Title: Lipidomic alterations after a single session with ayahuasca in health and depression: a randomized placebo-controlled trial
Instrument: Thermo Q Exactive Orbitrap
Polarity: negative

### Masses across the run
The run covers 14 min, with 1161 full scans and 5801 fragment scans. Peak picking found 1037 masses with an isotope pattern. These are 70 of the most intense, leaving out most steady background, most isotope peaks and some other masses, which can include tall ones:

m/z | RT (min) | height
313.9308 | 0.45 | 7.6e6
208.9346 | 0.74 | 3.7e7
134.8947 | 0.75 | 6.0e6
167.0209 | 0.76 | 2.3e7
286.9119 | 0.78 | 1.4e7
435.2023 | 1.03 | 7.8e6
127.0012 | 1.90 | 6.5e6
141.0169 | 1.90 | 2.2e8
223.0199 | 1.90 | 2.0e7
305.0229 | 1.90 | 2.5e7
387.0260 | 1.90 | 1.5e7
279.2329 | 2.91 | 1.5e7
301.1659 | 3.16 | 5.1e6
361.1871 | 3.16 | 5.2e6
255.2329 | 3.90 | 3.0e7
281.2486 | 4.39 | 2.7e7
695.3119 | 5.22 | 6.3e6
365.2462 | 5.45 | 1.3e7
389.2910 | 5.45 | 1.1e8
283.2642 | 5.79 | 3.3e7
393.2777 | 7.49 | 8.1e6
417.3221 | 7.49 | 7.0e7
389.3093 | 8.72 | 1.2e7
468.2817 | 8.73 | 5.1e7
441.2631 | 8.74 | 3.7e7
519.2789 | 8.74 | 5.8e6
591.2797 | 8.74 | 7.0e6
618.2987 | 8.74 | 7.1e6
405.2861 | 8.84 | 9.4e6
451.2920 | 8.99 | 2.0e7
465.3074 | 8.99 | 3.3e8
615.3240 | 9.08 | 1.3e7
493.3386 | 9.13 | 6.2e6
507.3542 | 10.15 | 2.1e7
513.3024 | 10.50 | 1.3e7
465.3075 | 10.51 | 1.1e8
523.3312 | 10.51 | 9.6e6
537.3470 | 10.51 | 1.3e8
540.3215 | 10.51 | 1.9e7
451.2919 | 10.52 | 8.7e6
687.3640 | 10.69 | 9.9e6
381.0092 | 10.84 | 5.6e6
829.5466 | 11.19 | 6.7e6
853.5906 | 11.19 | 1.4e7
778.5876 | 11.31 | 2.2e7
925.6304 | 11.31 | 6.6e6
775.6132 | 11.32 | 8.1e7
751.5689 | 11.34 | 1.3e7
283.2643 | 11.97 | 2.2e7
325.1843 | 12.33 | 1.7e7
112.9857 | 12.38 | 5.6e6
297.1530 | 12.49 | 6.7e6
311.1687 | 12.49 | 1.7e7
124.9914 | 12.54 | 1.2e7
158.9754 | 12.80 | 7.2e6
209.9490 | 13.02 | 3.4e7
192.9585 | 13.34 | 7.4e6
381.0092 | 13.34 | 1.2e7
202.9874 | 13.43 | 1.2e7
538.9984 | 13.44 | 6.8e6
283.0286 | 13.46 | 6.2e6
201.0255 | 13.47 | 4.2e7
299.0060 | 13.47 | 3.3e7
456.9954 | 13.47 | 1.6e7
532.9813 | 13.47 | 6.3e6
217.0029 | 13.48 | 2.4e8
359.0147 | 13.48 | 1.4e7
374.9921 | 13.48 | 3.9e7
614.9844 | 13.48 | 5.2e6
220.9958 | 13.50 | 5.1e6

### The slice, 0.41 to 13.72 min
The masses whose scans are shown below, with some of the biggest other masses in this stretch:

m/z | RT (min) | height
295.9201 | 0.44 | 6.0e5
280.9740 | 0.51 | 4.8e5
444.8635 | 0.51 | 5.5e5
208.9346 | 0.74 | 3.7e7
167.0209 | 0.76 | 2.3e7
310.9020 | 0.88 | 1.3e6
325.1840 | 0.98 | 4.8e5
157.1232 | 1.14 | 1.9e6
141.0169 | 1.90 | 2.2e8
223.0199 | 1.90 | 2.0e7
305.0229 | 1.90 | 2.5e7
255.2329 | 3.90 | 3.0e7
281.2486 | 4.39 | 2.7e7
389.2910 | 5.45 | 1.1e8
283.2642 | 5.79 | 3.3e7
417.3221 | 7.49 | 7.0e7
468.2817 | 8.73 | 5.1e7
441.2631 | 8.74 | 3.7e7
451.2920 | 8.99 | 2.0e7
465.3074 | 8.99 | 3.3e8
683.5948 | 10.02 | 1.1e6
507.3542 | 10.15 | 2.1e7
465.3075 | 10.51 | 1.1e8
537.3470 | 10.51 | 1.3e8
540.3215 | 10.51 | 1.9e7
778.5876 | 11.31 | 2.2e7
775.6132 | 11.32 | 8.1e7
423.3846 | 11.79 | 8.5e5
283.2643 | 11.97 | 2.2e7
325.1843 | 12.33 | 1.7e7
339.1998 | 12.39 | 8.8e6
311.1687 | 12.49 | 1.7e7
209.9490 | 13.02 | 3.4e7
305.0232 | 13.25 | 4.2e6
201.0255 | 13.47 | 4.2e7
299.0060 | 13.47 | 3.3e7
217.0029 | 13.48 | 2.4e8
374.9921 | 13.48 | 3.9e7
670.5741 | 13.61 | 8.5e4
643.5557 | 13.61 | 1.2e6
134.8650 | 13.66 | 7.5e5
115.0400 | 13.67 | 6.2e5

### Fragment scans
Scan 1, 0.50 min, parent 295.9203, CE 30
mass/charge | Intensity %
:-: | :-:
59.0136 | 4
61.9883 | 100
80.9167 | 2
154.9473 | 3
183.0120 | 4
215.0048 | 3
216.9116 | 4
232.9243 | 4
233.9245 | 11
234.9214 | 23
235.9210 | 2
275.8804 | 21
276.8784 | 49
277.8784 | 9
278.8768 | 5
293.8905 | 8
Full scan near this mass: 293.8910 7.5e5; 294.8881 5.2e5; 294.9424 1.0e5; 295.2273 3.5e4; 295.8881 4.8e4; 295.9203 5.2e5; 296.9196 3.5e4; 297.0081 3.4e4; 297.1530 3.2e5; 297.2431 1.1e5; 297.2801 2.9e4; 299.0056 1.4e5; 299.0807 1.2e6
Reads as inorganic or metal-containing ion. Confidence 0.80.

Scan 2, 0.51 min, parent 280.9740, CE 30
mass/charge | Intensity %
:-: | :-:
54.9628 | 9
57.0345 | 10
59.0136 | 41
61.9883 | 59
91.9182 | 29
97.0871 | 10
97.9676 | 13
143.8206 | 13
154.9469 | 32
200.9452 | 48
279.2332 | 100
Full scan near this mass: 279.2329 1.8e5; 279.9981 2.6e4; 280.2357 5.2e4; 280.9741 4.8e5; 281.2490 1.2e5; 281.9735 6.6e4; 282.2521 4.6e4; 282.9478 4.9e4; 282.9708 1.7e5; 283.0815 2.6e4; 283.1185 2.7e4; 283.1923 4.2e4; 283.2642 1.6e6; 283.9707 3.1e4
By mass alone: 59.0136 C2H3O2-, 57.0345 C3H5O-. No confident formula. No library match.

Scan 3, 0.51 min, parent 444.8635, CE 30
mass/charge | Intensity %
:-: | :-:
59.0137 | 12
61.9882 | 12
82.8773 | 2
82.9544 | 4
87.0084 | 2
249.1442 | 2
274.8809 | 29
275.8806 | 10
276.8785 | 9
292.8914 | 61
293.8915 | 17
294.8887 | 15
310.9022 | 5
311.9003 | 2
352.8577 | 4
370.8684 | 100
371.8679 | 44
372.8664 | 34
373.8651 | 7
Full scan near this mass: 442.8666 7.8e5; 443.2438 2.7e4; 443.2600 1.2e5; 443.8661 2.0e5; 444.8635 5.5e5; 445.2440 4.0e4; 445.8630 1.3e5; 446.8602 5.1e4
Reads as inorganic or metal-containing ion. Confidence 0.80.

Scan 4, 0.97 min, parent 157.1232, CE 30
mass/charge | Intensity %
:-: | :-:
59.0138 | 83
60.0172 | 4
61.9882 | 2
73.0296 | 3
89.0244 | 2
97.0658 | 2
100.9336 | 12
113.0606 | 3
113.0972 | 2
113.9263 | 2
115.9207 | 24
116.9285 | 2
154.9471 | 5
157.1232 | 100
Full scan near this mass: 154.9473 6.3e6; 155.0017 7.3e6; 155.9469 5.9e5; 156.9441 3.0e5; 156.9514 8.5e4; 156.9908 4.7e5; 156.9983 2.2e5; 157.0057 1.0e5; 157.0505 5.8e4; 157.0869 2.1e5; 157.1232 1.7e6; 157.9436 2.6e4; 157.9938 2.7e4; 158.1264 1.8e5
C9H17O2-; most likely C9H18O2 as [M-H]-. No structure assigned. Confidence 0.74.
Peaks:
  59.0138 C2H3O2- loss of C7H14
  157.1232 precursor

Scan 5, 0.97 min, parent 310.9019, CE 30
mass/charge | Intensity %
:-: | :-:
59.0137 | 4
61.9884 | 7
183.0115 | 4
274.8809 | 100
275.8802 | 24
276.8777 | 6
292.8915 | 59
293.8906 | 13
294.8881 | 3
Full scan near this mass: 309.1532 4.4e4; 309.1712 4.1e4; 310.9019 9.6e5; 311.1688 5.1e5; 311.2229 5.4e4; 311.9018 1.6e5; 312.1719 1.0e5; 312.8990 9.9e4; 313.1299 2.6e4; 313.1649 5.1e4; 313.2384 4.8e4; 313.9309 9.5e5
Reads as inorganic or metal-containing ion. Confidence 0.80.

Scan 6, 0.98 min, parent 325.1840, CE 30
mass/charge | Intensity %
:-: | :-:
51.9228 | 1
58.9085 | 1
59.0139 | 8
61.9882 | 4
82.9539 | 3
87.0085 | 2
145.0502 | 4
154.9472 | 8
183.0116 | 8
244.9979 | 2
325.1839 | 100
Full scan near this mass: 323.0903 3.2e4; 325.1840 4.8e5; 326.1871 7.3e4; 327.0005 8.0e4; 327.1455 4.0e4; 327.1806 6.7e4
Best ion formula, uncertain: C18H29O3S-.

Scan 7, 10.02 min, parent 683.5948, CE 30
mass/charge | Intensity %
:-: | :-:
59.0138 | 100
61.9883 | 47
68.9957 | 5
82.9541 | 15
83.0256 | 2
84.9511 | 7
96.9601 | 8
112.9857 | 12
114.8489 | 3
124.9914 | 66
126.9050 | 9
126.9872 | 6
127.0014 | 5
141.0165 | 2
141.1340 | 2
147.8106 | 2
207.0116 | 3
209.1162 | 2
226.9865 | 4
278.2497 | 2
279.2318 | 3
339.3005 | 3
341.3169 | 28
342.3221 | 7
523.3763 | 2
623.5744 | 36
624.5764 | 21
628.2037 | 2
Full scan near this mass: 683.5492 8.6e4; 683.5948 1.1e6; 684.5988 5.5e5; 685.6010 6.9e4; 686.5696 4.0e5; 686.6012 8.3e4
Mass differences fit C2H4O2 to 623.5744. By mass alone: 59.0138 C2H3O2-. No confident formula. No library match.

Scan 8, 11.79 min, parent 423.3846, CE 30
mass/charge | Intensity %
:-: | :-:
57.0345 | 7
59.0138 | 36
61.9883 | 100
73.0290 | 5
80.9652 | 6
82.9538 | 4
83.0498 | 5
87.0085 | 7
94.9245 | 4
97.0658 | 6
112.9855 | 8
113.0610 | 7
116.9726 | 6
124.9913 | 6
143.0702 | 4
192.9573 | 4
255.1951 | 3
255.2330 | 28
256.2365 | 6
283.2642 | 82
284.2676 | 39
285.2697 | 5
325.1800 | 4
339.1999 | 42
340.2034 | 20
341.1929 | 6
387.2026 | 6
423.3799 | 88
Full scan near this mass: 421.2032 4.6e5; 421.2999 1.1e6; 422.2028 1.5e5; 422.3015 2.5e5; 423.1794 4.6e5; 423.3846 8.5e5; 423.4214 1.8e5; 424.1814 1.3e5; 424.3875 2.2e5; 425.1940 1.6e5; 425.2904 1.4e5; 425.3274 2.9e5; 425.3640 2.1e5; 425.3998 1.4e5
By mass alone: 113.0610 C6H9O2-, 97.0658 C6H9O-, 87.0085 C3H3O3-, 59.0138 C2H3O2-, 57.0345 C3H5O-. No confident formula. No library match.

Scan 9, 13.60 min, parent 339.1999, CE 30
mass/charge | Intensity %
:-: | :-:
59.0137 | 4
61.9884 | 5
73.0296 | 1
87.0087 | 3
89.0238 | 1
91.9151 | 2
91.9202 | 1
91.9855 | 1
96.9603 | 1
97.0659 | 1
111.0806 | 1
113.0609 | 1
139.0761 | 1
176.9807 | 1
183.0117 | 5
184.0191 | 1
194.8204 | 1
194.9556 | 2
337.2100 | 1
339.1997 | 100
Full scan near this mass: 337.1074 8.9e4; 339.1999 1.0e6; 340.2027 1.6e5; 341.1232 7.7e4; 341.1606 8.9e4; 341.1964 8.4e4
Best ion formula, uncertain: C19H31O3S-. Confidence 0.66.
Peaks:
  59.0137 C2H3O2-
  73.0296 C3H5O2-
  87.0087 C3H3O3-
  89.0238 C3H5O3-
  97.0659 C6H9O-
  111.0806 C7H11O-
  113.0609 C6H9O2-
  139.0761 C8H11O2-
  183.0117 C8H7O3S-
  184.0191 C8H8O3S-•
  339.1997 precursor

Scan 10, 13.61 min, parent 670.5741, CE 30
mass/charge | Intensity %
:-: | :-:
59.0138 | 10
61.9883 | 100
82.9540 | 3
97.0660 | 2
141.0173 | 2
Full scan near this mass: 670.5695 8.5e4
By mass alone: 59.0138 C2H3O2-. Tentative formulas, best first: C38H76N3O6- 0.20. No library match.

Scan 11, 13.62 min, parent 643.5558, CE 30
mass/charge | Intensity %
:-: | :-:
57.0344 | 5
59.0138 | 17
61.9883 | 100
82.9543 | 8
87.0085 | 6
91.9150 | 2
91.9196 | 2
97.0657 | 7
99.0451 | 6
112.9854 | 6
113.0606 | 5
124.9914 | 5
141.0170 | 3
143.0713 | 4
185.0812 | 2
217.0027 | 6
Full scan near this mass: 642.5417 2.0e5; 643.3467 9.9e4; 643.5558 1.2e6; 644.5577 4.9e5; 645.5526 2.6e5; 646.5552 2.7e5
By mass alone: 113.0606 C6H9O2-, 99.0451 C5H7O2-, 97.0657 C6H9O-, 87.0085 C3H3O3-, 59.0138 C2H3O2-. No confident formula. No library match.

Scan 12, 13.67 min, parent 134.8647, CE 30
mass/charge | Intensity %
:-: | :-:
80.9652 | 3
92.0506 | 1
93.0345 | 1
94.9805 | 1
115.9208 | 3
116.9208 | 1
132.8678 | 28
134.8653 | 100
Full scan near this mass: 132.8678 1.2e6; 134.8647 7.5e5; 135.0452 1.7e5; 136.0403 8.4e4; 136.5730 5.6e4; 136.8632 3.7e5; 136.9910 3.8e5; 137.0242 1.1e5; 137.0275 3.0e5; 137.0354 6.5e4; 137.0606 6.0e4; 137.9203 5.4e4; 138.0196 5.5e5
Reads as inorganic or metal-containing ion. Confidence 0.80.

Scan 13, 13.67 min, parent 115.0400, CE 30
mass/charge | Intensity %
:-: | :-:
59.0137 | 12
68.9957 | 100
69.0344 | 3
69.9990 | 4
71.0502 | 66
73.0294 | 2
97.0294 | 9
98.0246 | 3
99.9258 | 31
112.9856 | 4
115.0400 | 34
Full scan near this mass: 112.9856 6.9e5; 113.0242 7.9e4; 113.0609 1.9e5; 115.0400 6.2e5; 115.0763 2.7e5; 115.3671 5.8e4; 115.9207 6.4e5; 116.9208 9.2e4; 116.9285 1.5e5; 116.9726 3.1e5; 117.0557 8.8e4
C5H7O3-; most likely C5H8O3 as [M-H]-. No structure assigned.

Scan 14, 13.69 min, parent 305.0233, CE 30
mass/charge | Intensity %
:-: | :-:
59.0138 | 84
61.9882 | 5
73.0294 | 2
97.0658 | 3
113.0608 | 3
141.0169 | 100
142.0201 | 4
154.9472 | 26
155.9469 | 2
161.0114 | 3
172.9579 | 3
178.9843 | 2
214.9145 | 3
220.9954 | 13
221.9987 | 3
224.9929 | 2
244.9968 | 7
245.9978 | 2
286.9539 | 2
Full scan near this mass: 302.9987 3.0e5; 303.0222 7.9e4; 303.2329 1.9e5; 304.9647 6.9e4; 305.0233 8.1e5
Likely salt cluster ion: C8H12O8Na3-. Confidence 0.97.

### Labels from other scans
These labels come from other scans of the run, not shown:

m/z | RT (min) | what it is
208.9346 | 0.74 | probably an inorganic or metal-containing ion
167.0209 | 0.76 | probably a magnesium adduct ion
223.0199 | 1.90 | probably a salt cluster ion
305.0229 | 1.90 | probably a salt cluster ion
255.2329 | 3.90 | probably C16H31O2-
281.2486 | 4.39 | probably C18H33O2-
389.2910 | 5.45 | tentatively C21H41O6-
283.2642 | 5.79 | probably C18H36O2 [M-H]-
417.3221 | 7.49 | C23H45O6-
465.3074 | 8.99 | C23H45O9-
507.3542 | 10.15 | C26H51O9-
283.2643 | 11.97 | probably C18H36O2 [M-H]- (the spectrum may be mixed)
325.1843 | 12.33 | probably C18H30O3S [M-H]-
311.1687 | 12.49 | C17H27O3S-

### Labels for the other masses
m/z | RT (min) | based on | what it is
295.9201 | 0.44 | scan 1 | probably an inorganic or metal-containing ion
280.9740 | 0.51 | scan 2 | unlabelled
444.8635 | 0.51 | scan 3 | probably an inorganic or metal-containing ion
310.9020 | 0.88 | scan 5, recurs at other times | probably an inorganic or metal-containing ion (perhaps background, or a peak's tail)
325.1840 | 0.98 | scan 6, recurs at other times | tentatively C18H29O3S- (perhaps background, or a peak's tail)
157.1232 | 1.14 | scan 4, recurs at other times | probably C9H18O2 [M-H]- (perhaps background, or a peak's tail)
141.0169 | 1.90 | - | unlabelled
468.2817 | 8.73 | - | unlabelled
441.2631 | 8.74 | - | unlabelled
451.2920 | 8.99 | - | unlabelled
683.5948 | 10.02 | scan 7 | unlabelled
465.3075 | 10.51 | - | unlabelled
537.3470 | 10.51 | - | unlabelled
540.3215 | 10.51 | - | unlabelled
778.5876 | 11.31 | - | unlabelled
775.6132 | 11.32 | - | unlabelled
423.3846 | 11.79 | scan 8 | unlabelled
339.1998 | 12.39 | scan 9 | tentatively C19H31O3S-
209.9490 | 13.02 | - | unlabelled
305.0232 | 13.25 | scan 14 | probably a salt cluster ion
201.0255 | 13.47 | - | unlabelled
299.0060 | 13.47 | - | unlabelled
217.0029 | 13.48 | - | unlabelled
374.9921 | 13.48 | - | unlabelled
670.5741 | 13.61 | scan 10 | unlabelled
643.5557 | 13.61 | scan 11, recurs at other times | unlabelled (perhaps background, or a peak's tail)
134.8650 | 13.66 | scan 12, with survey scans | probably an isotope peak of 132.8678
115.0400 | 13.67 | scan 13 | probably C5H8O3 [M-H]-